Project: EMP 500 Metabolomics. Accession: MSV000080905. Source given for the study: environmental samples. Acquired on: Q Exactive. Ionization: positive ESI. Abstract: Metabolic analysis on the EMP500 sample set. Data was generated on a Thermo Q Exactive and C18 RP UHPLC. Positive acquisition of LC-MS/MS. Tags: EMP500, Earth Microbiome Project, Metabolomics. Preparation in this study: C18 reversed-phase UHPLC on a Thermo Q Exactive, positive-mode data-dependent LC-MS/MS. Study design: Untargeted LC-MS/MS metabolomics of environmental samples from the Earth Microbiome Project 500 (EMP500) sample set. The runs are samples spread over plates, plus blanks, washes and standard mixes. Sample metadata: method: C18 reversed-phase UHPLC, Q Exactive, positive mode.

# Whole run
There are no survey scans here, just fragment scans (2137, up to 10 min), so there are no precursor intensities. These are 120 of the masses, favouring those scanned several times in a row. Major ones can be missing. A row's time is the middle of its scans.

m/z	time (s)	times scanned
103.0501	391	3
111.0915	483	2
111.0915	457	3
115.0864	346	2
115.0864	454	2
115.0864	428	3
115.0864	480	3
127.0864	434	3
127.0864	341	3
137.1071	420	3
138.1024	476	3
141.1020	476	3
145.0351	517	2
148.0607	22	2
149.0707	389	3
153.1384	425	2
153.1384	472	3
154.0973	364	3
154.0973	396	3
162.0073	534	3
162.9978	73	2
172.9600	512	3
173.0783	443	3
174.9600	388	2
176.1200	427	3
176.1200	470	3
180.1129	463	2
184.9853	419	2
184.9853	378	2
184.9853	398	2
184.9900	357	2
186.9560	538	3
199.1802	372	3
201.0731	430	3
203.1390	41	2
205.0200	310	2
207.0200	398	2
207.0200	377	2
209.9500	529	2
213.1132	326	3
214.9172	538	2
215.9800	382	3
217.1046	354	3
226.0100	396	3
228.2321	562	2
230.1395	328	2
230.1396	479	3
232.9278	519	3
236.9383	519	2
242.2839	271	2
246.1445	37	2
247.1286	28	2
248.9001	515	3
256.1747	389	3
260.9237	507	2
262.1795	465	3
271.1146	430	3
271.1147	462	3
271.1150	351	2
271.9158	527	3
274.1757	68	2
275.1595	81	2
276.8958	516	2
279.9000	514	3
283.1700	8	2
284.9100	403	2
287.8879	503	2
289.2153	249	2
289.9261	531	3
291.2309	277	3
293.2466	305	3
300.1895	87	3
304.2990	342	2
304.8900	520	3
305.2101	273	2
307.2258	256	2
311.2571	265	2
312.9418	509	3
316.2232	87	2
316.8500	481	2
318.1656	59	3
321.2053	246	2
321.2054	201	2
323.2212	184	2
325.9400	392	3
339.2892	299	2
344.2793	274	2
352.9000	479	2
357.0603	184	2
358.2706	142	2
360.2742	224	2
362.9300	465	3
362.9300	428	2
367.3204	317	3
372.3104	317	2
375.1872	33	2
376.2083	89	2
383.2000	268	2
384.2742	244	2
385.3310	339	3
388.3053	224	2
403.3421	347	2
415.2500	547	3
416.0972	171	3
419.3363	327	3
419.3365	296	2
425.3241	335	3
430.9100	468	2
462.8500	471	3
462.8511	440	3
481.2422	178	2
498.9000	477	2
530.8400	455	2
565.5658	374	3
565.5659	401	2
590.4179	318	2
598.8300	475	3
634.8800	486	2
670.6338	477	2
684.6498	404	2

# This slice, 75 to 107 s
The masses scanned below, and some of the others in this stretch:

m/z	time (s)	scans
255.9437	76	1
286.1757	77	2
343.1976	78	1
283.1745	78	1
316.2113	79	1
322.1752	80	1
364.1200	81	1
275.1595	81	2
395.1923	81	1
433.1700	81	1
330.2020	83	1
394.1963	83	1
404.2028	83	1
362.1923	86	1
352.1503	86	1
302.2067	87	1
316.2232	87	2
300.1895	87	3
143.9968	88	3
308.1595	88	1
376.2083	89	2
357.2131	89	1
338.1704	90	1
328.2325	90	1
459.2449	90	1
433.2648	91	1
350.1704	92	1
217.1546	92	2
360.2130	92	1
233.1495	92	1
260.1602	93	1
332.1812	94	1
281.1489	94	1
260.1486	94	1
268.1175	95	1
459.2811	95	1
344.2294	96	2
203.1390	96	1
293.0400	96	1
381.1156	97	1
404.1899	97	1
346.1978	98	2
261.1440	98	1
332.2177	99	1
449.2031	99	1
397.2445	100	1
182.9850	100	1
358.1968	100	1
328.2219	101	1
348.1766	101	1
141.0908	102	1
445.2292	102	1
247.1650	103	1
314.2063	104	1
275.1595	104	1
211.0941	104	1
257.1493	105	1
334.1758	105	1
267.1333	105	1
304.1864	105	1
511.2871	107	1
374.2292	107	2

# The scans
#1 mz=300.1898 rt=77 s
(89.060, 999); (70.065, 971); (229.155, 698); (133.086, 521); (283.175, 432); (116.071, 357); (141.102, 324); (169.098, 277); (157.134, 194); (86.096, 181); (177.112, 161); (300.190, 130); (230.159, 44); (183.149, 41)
Tentatively Ala-Pro-Ile, CCC(C)C(NC(=O)C1CCCN1C(=O)C(C)N)C(=O)O or a related isomer (C14H25N3O4, [M+H]+).
Candidates for C14H25N3O4 [M+H]+, with the chance of each:
  Ala-Pro-Ile, CCC(C)C(NC(=O)C1CCCN1C(=O)C(C)N)C(=O)O (13%)
  Ala-Pro-Leu, CC(C)CC(NC(=O)C1CCCN1C(=O)C(C)N)C(=O)O (4%)
  not listed (83%)
Fragment ions:
  300.190: C14H26N3O4+ (precursor)
  229.155: C11H21N2O3+ (C3H5NO lost)
  183.149: C10H19N2O+ (C4H7NO3 lost)
  169.098: C8H13N2O2+ (C6H13NO2 lost)
  157.134: C8H17N2O+ (C6H9NO3 lost)
  141.102: C7H13N2O+ (C7H13NO3 lost)
  116.071: C5H10NO2+ (C9H16N2O2 lost)
  86.096: C5H12N+
  70.065: C4H8N+

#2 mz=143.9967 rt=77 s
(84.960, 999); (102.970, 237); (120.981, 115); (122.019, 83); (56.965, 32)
Likely inorganic or metal-containing ion.

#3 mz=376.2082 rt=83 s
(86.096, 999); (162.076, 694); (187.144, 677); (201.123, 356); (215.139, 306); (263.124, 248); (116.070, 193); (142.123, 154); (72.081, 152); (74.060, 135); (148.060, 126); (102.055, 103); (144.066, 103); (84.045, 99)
Ion C16H30N3O7+, likely [M+H]+ of C16H29N3O7; structure open. Class: Polypeptides.
Fragment ions:
  263.124: C10H19N2O6+ (C6H11NO lost)
  215.139: C10H19N2O3+ (C6H11NO4 lost)
  201.123: C9H17N2O3+ (C7H13NO4 lost)
  187.144: C9H19N2O2+ (C7H11NO5 lost)
  162.076: C6H12NO4+
  148.060: C5H10NO4+
  144.066: C6H10NO3+
  142.123: C8H16NO+
  116.070: C5H10NO2+
  102.055: C4H8NO2+
  86.096: C5H12N+
  84.045: C4H6NO+
  74.060: C3H8NO+
  72.081: C4H10N+

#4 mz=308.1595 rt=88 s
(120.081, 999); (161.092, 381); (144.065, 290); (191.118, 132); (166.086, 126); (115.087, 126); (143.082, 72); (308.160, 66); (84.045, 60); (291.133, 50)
Ion C15H22N3O4+, likely [M+H]+ of C15H21N3O4; structure open.
Fragment ions:
  308.160: C15H22N3O4+ (precursor)
  291.133: C15H19N2O4+ (NH3 lost)
  191.118: C11H15N2O+ (C4H7NO3 lost)
  166.086: C9H12NO2+ (C6H10N2O2 lost)
  161.092: C6H13N2O3+ (C9H9NO lost)
  144.065: C6H10NO3+ (C9H12N2O lost)
  143.082: C6H11N2O2+ (C9H11NO2 lost)
  120.081: C8H10N+ (C7H12N2O4 lost)
  115.087: C5H11N2O+ (C10H11NO3 lost)
  84.045: C4H6NO+

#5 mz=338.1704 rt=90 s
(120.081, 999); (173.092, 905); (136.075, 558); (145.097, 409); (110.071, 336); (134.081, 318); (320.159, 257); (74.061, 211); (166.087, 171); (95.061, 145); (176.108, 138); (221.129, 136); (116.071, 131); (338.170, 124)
Ion C16H24N3O5+, likely [M+H]+ of C16H23N3O5; structure open. Class: Polypeptides.
Candidates for C16H23N3O5 [M+H]+, with the chance of each:
  Phe-Thr-Ala, CC(NC(=O)C(NC(=O)C(N)Cc1ccccc1)C(C)O)C(=O)O (15%)
  Thr-Phe-Ala, CC(NC(=O)C(Cc1ccccc1)NC(=O)C(N)C(C)O)C(=O)O (6%)
  not listed (79%)
Fragment ions:
  338.170: C16H24N3O5+ (precursor)
  320.159: C16H22N3O4+ (H2O lost)
  221.129: C12H17N2O2+ (C4H7NO3 lost)
  176.108: C11H14NO+ (C5H10N2O4 lost)
  173.092: C7H13N2O3+ (C9H11NO2 lost)
  166.087: C9H12NO2+ (C7H12N2O3 lost)
  145.097: C6H13N2O2+ (C10H11NO3 lost)
  136.075: C8H10NO+
  134.081: C5H12NO3+
  120.081: C8H10N+
  116.071: C5H10NO2+
  110.071: C5H8N3+
  95.061: C5H7N2+
  74.061: C3H8NO+

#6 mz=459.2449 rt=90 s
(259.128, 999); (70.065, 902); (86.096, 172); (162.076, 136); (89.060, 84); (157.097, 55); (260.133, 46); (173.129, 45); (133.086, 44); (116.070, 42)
Ion C20H35N4O8+, likely [M+H]+ of C20H34N4O8; structure open. Class: Polypeptides. A better scan would help confirm this.
Candidates for C20H34N4O8 [M+H]+, with the chance of each:
  CCC(C)C(NC(=O)C(N)CCC(=O)O)C(=O)N1CCCC1C(=O)NC(C(=O)O)C(C)O (in silico) (13%)
  not listed (87%)
Fragment ions:
  259.128: C11H19N2O5+
  173.129: C8H17N2O2+
  162.076: C6H12NO4+
  157.097: C7H13N2O2+
  133.086: C6H13O3+
  116.070: C5H10NO2+
  89.060: C4H9O2+
  86.096: C5H12N+
  70.065: C4H8N+

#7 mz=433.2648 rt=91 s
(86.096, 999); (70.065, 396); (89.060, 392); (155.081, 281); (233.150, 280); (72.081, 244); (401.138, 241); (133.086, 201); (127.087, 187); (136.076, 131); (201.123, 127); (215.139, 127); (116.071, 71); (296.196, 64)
Ion C19H37N4O7+, likely [M+H]+ of C19H36N4O7; structure open. A better scan would help confirm this.
Candidates for C19H36N4O7 [M+H]+, with the chance of each:
  CC(C)CC(NC(=O)C(NC(=O)C(N)C(C)O)C(C)C)C(=O)NC(C(=O)O)C(C)O (in silico) (7%)
  CCC(C)C(NC(=O)C(NC(=O)C(N)C(C)O)C(C)C)C(=O)NC(C(=O)O)C(C)O (in silico) (3%)
  not listed (90%)
Fragment ions:
  296.196: C15H26N3O3+ (C4H11NO4 lost)
  233.150: C10H21N2O4+
  215.139: C10H19N2O3+
  201.123: C9H17N2O3+
  155.081: C7H11N2O2+
  136.076: C8H10NO+
  133.086: C6H13O3+
  127.087: C6H11N2O+
  116.071: C5H10NO2+
  89.060: C4H9O2+
  86.096: C5H12N+
  72.081: C4H10N+
  70.065: C4H8N+

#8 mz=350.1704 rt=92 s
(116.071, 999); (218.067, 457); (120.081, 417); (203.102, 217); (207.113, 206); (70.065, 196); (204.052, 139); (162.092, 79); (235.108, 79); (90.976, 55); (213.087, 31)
Tentatively Ser-Phe-Pro, NC(CO)C(=O)NC(Cc1ccccc1)C(=O)N1CCCC1C(=O)O or a related isomer (C17H23N3O5, [M+H]+). Class: Carboxylic acids and derivatives.
Fragment ions:
  235.108: C12H15N2O3+ (C5H9NO2 lost)
  218.067: C11H10N2O3+•
  207.113: C11H15N2O2+ (C6H9NO3 lost)
  203.102: C8H15N2O4+ (C9H9NO lost)
  162.092: C10H12NO+ (C7H12N2O4 lost)
  120.081: C8H10N+
  116.071: C5H10NO2+
  70.065: C4H8N+

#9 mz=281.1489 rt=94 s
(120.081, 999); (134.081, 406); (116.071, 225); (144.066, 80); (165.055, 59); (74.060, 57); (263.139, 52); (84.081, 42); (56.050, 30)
Ion C14H21N2O4+, likely [M+H]+ of C14H20N2O4; structure open. Class: Carboxylic acids and derivatives.
Candidates for C14H20N2O4 [M+H]+, with the chance of each:
  COC(=O)C(NC(=O)C(N)Cc1ccccc1)C(C)O (in silico) (21%)
  not listed (79%)
Fragment ions:
  263.139: C14H19N2O3+ (H2O lost)
  165.055: C9H9O3+ (C5H12N2O lost)
  144.066: C6H10NO3+ (C8H11NO lost)
  134.081: C5H12NO3+ (C9H9NO lost)
  120.081: C8H10N+ (C6H11NO4 lost)
  116.071: C5H10NO2+ (C9H11NO2 lost)
  84.081: C5H10N+ (C9H11NO4 lost)
  74.060: C3H8NO+

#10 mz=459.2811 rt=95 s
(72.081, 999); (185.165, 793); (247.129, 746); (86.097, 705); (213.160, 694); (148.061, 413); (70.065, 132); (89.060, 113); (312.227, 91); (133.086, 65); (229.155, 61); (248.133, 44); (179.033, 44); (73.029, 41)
Ion C21H39N4O7+, likely [M+H]+ of C21H38N4O7; structure open. Class: Polypeptides.
Fragment ions:
  312.227: C16H30N3O3+ (C5H9NO4 lost)
  247.129: C10H19N2O5+
  229.155: C11H21N2O3+
  213.160: C11H21N2O2+
  185.165: C10H21N2O+
  179.033: C9H7O4+
  148.061: C5H10NO4+
  133.086: C6H13O3+
  89.060: C4H9O2+
  86.097: C5H12N+
  73.029: C3H5O2+
  72.081: C4H10N+
  70.065: C4H8N+

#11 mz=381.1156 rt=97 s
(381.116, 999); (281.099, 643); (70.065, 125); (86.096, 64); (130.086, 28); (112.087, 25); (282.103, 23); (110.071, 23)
By mass alone: 86.096 C5H12N+, 70.065 C4H8N+. Often a marker: 70.065 (proline immonium); isomers are possible.

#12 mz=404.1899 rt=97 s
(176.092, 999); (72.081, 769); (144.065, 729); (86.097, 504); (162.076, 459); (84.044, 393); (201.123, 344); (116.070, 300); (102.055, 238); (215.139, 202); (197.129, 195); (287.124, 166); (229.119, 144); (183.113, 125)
By mass alone: 144.065 C6H10NO3+, 116.070 C5H10NO2+, 102.055 C4H8NO2+, 86.097 C5H12N+, 84.044 C4H6NO+, 72.081 C4H10N+. Often a marker: 86.097 (leucine or isoleucine immonium), 84.044 (glutamate or glutamine fragment); isomers are possible.

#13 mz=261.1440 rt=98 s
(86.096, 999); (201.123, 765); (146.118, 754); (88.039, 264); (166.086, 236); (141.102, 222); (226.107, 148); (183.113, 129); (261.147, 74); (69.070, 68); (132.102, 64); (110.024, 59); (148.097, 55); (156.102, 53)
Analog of aspartylleucine (CC(C)CC(NC(=O)C(N)CC(=O)O)C(=O)O); mass difference +14.0157, +CH2. That gives C11H20N2O5 ([M+H]+). Likely change: one more CH2 (methylated form or homolog). Treat the relationship as a lead only.
Fragment ions:
  261.147: C11H21N2O5+ (precursor)
  226.107: C11H16NO4+ (H2O + NH3 lost)
  201.123: C9H17N2O3+ (C2H4O2 lost)
  183.113: C9H15N2O2+ (C2H6O3 lost)
  166.086: C9H12NO2+
  156.102: C8H14NO2+ (C3H7NO3 lost)
  146.118: C7H16NO2+ (C4H5NO3 lost)
  141.102: C7H13N2O+ (C4H8O4 lost)
  132.102: C6H14NO2+ (C5H7NO3 lost)
  110.024: C5H4NO2+
  88.039: C3H6NO2+ (C8H15NO3 lost)
  86.096: C5H12N+ (C6H9NO5 lost)
  69.070: C5H9+ (C6H12N2O5 lost)

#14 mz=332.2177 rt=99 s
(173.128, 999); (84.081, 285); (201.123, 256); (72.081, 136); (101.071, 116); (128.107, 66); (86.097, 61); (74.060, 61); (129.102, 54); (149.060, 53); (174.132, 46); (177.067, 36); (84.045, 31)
Ion C15H30N3O5+, likely [M+H]+ of C15H29N3O5; structure open.
Candidates for C15H29N3O5 [M+H]+, with the chance of each:
  Thr-Val-Leu, CC(C)CC(NC(=O)C(NC(=O)C(N)C(C)O)C(C)C)C(=O)O (20%)
  Thr-Val-Ile, CCC(C)C(NC(=O)C(NC(=O)C(N)C(C)O)C(C)C)C(=O)O (14%)
  not listed (66%)
Fragment ions:
  201.123: C9H17N2O3+ (C6H13NO2 lost)
  173.128: C8H17N2O2+ (C7H13NO3 lost)
  149.060: C9H9O2+
  129.102: C6H13N2O+
  128.107: C7H14NO+
  101.071: C4H9N2O+
  86.097: C5H12N+
  84.081: C5H10N+
  74.060: C3H8NO+
  72.081: C4H10N+

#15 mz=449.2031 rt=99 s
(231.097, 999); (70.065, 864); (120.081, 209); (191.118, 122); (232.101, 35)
Ion C21H29N4O7+, likely [M+H]+ of C21H28N4O7; structure open. Class: Polypeptides.
Candidates for C21H28N4O7 [M+H]+, with the chance of each:
  CC(N)C(=O)NC(Cc1ccccc1)C(=O)N1CCCC1C(=O)NC(CC(=O)O)C(=O)O (in silico) (12%)
  CC(NC(=O)C(N)Cc1ccccc1)C(=O)N1CCCC1C(=O)NC(CC(=O)O)C(=O)O (in silico) (3%)
  not listed (85%)
Fragment ions:
  231.097: C9H15N2O5+
  191.118: C11H15N2O+
  120.081: C8H10N+
  70.065: C4H8N+

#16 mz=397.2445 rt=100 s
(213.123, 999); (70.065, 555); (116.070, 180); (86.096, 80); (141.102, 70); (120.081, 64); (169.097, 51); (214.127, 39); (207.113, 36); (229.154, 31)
Ion C19H33N4O5+, likely [M+H]+ of C19H32N4O5; structure open. Class: Polypeptides.
Candidates for C19H32N4O5 [M+H]+, with the chance of each:
  CC(C)CC(NC(=O)C(C)N)C(=O)N1CCCC1C(=O)N1CCCC1C(=O)O (in silico) (9%)
  CCC(C)C(NC(=O)C(C)N)C(=O)N1CCCC1C(=O)N1CCCC1C(=O)O (in silico) (7%)
  CC(C)CC(N)C(=O)NC(C)C(=O)N1CCCC1C(=O)N1CCCC1C(=O)O (in silico) (3%)
  not listed (81%)
Fragment ions:
  213.123: C10H17N2O3+ (C9H16N2O2 lost)
  169.097: C8H13N2O2+
  141.102: C7H13N2O+
  120.081: C8H10N+
  116.070: C5H10NO2+
  86.096: C5H12N+
  70.065: C4H8N+

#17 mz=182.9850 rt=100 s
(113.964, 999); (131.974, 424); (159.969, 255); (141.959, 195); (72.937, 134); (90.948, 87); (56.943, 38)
Likely inorganic or metal-containing ion.

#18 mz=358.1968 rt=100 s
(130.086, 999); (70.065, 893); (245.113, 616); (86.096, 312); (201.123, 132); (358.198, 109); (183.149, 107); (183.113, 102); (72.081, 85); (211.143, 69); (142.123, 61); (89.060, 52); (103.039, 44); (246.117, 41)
Tentatively Ile-Pro-Glu, CCC(C)C(N)C(=O)N1CCCC1C(=O)NC(CCC(=O)O)C(=O)O or a related isomer (C16H27N3O6, [M+H]+).
Candidates for C16H27N3O6 [M+H]+, with the chance of each:
  Ile-Pro-Glu, CCC(C)C(N)C(=O)N1CCCC1C(=O)NC(CCC(=O)O)C(=O)O (12%)
  Leu-Pro-Glu, CC(C)CC(N)C(=O)N1CCCC1C(=O)NC(CCC(=O)O)C(=O)O (10%)
  not listed (78%)
Fragment ions:
  358.198: C16H28N3O6+ (precursor)
  245.113: C10H17N2O5+ (C6H11NO lost)
  211.143: C11H19N2O2+ (C5H9NO4 lost)
  201.123: C9H17N2O3+ (C7H11NO3 lost)
  183.149: C10H19N2O+ (C6H9NO5 lost)
  183.113: C9H15N2O2+ (C7H13NO4 lost)
  142.123: C8H16NO+
  130.086: C6H12NO2+
  103.039: C4H7O3+
  89.060: C4H9O2+
  86.096: C5H12N+
  72.081: C4H10N+
  70.065: C4H8N+

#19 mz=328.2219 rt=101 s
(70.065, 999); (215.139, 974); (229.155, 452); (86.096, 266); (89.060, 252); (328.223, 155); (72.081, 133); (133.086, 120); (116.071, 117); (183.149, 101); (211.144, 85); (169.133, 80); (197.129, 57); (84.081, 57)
Ion C16H30N3O4+, likely [M+H]+ of C16H29N3O4; structure open.
Candidates for C16H29N3O4 [M+H]+, with the chance of each:
  Diprotin B, CC(C)CC(NC(=O)C1CCCN1C(=O)C(N)C(C)C)C(=O)O (18%)
  CCC(C)C(NC(=O)C1CCCN1C(=O)C(N)C(C)C)C(=O)O (12%)
  Ile-Pro-Val, CCC(C)C(N)C(=O)N1CCCC1C(=O)NC(C(=O)O)C(C)C (11%)
  Leu-Pro-Val, CC(C)CC(N)C(=O)N1CCCC1C(=O)NC(C(=O)O)C(C)C (4%)
  not listed (55%)
Fragment ions:
  328.223: C16H30N3O4+ (precursor)
  229.155: C11H21N2O3+ (C5H9NO lost)
  215.139: C10H19N2O3+ (C6H11NO lost)
  211.144: C11H19N2O2+ (C5H11NO2 lost)
  197.129: C10H17N2O2+ (C6H13NO2 lost)
  183.149: C10H19N2O+ (C6H11NO3 lost)
  169.133: C9H17N2O+ (C7H13NO3 lost)
  116.071: C5H10NO2+
  86.096: C5H12N+
  84.081: C5H10N+
  72.081: C4H10N+
  70.065: C4H8N+

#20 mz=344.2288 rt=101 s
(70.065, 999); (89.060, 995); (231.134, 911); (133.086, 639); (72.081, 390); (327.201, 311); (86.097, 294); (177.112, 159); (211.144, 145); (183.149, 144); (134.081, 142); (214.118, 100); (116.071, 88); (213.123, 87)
The ion is C14H34NO8+. Class: Organooxygen compounds. A better scan would help confirm this.
Fragment ions:
  327.201: C14H31O8+ (NH3 lost)
  177.112: C8H17O4+
  133.086: C6H13O3+
  89.060: C4H9O2+

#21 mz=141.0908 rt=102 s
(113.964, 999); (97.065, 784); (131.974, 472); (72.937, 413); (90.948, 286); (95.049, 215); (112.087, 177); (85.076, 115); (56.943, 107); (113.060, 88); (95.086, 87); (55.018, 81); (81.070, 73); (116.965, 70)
The ion is C8H13O2+. Some main peaks are unassigned, so the spectrum may be mixed.

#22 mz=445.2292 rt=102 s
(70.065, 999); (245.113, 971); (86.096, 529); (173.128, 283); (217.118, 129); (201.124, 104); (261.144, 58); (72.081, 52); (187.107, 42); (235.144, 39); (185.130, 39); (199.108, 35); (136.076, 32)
Ion C19H33N4O8+, likely [M+H]+ of C19H32N4O8; structure open. Class: Polypeptides.
Fragment ions:
  261.144: C11H21N2O5+ (C8H12N2O3 lost)
  245.113: C10H17N2O5+
  217.118: C9H17N2O4+
  201.124: C9H17N2O3+
  187.107: C8H15N2O3+
  173.128: C8H17N2O2+
  86.096: C5H12N+
  72.081: C4H10N+
  70.065: C4H8N+

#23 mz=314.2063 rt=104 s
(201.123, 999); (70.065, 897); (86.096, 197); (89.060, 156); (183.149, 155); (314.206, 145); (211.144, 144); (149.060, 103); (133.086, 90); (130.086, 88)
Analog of diprotin A (CCC(C)C(N)C(=O)N1CCCC1C(=O)NC(C(=O)O)C(C)CC); mass difference -28.0313, -C2H4. Likely C15H27N3O4, observed as [M+H]+. The scaffold is a hypothesis.
Fragment ions:
  314.206: C15H28N3O4+ (precursor)
  211.144: C11H19N2O2+ (C4H9NO2 lost)
  201.123: C9H17N2O3+ (C6H11NO lost)
  183.149: C10H19N2O+ (C5H9NO3 lost)
  86.096: C5H12N+
  70.065: C4H8N+

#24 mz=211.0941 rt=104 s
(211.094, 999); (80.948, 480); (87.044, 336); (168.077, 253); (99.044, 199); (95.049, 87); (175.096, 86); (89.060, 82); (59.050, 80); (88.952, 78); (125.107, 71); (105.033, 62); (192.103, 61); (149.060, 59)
Ion formula probably C9H16NaO4+. A better scan would help confirm this.

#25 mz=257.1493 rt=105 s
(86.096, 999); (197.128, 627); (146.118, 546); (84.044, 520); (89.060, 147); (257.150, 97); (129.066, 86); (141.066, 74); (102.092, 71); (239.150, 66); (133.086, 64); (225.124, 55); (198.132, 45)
Ion C12H21N2O4+, likely [M+H]+ of C12H20N2O4; structure open. Class: Carboxylic acids and derivatives.
Candidates for C12H20N2O4 [M+H]+, with the chance of each:
  Pyroglutamylleucine methyl ester, COC(=O)C(CC(C)C)NC(=O)C1CCC(=O)N1 (18%)
  not listed (82%)
Fragment ions:
  257.150: C12H21N2O4+ (precursor)
  225.124: C11H17N2O3+ (CH4O lost)
  197.128: C10H17N2O2+ (C2H4O2 lost)
  146.118: C7H16NO2+ (C5H5NO2 lost)
  141.066: C6H9N2O2+ (C6H12O2 lost)
  133.086: C6H13O3+ (C6H8N2O lost)
  129.066: C5H9N2O2+ (C7H12O2 lost)
  102.092: C5H12NO+ (C7H9NO3 lost)
  89.060: C4H9O2+ (C8H12N2O2 lost)
  86.096: C5H12N+ (C7H9NO4 lost)
  84.044: C4H6NO+ (C8H15NO3 lost)

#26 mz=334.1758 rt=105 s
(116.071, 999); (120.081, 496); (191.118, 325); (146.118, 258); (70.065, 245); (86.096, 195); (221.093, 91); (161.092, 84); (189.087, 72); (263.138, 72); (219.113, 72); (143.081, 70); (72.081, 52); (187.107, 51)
Tentatively Ala-Phe-Pro, CC(N)C(=O)NC(Cc1ccccc1)C(=O)N1CCCC1C(=O)O or a related isomer (C17H23N3O4, [M+H]+).
Fragment ions:
  263.138: C14H19N2O3+ (C3H5NO lost)
  221.093: C11H13N2O3+ (C6H11NO lost)
  219.113: C12H15N2O2+ (C5H9NO2 lost)
  191.118: C11H15N2O+ (C6H9NO3 lost)
  189.087: C7H13N2O4+ (C10H11N lost)
  187.107: C8H15N2O3+ (C9H9NO lost)
  161.092: C6H13N2O3+ (C11H11NO lost)
  146.118: C7H16NO2+ (C10H8N2O2 lost)
  143.081: C6H11N2O2+ (C11H13NO2 lost)
  120.081: C8H10N+
  116.071: C5H10NO2+
  86.096: C5H12N+
  72.081: C4H10N+
  70.065: C4H8N+

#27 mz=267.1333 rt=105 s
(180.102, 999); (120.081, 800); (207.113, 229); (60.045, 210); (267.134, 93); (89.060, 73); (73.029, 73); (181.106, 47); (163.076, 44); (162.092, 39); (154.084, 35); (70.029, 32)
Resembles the [M+H]+ spectrum of Ser-phe (NC(CO)C(=O)NC(Cc1ccccc1)C(=O)O, m/z 253.1183); the precursor differs by +CH2. Ion C13H19N2O4+, neutral C13H18N2O4. Suggests one more CH2 (methylated form or homolog). The formula is firmer than the structure.
Fragment ions:
  267.134: C13H19N2O4+ (precursor)
  207.113: C11H15N2O2+ (C2H4O2 lost)
  180.102: C10H14NO2+ (C3H5NO2 lost)
  163.076: C10H11O2+ (C3H8N2O2 lost)
  162.092: C10H12NO+ (C3H7NO3 lost)
  120.081: C8H10N+ (C5H9NO4 lost)
  60.045: C2H6NO+

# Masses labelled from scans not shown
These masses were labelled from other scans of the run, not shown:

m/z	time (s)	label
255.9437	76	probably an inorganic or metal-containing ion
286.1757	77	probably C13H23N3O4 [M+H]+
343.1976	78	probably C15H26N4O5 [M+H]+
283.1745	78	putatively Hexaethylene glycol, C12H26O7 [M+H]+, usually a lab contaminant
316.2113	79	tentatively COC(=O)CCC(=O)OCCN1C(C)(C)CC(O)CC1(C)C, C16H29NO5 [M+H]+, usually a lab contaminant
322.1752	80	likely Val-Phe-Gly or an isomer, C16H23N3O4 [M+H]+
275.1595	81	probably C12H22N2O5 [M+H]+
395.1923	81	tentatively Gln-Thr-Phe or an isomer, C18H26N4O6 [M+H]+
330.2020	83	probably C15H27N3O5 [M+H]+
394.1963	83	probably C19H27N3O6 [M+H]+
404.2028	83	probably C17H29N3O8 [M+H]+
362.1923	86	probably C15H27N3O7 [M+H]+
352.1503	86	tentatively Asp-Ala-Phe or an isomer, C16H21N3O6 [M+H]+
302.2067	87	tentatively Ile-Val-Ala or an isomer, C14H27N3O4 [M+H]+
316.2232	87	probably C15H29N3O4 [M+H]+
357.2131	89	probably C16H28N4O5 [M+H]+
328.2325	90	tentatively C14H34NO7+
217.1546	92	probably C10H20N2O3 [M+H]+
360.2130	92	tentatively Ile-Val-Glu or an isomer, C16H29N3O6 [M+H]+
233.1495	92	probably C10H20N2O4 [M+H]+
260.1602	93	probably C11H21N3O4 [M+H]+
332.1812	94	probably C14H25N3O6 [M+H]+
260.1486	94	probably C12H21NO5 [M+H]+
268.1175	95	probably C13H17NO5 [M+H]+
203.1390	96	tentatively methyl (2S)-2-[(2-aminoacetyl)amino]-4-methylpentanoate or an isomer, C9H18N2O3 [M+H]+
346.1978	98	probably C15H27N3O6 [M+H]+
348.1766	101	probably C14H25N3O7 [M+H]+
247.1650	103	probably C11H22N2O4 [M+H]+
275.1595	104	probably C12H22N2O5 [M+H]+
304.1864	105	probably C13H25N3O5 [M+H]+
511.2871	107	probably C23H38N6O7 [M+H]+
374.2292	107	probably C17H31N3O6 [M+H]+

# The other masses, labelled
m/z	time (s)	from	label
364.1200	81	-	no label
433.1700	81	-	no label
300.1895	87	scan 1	tentatively Ala-Pro-Ile or an isomer, C14H25N3O4 [M+H]+
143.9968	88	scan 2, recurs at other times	probably an inorganic or metal-containing ion (perhaps background, or a peak's tail)
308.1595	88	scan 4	probably C15H21N3O4 [M+H]+
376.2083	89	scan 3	probably C16H29N3O7 [M+H]+
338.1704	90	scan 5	probably C16H23N3O5 [M+H]+
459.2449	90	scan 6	probably C20H34N4O8 [M+H]+
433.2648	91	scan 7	probably C19H36N4O7 [M+H]+
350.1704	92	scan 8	tentatively Ser-Phe-Pro or an isomer, C17H23N3O5 [M+H]+
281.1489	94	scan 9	probably C14H20N2O4 [M+H]+
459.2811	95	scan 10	probably C21H38N4O7 [M+H]+
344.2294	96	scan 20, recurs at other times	probably C14H34NO8+ (perhaps background, or a peak's tail)
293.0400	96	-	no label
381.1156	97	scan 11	no label
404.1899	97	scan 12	no label
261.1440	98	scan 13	probably C11H20N2O5 [M+H]+
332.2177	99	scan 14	probably C15H29N3O5 [M+H]+
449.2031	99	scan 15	probably C21H28N4O7 [M+H]+
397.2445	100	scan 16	probably C19H32N4O5 [M+H]+
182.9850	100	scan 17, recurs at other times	probably an inorganic or metal-containing ion (perhaps background, or a peak's tail)
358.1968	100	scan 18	tentatively Ile-Pro-Glu or an isomer, C16H27N3O6 [M+H]+
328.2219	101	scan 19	probably C16H29N3O4 [M+H]+
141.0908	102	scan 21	probably C8H13O2+ (the spectrum may be mixed)
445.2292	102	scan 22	probably C19H32N4O8 [M+H]+
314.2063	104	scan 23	probably C15H27N3O4 [M+H]+
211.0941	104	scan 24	tentatively C9H16NaO4+
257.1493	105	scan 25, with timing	probably [M+H-H2O]+ of the molecule that gives 275.1595 (C12H22N2O5)
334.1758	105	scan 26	tentatively Ala-Phe-Pro or an isomer, C17H23N3O4 [M+H]+
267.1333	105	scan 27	probably C13H18N2O4 [M+H]+

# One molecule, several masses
- At 104 s, 2 masses probably come from one molecule, C12H22N2O5: 275.1595 [M+H]+ and 257.1493 [M+H-H2O]+.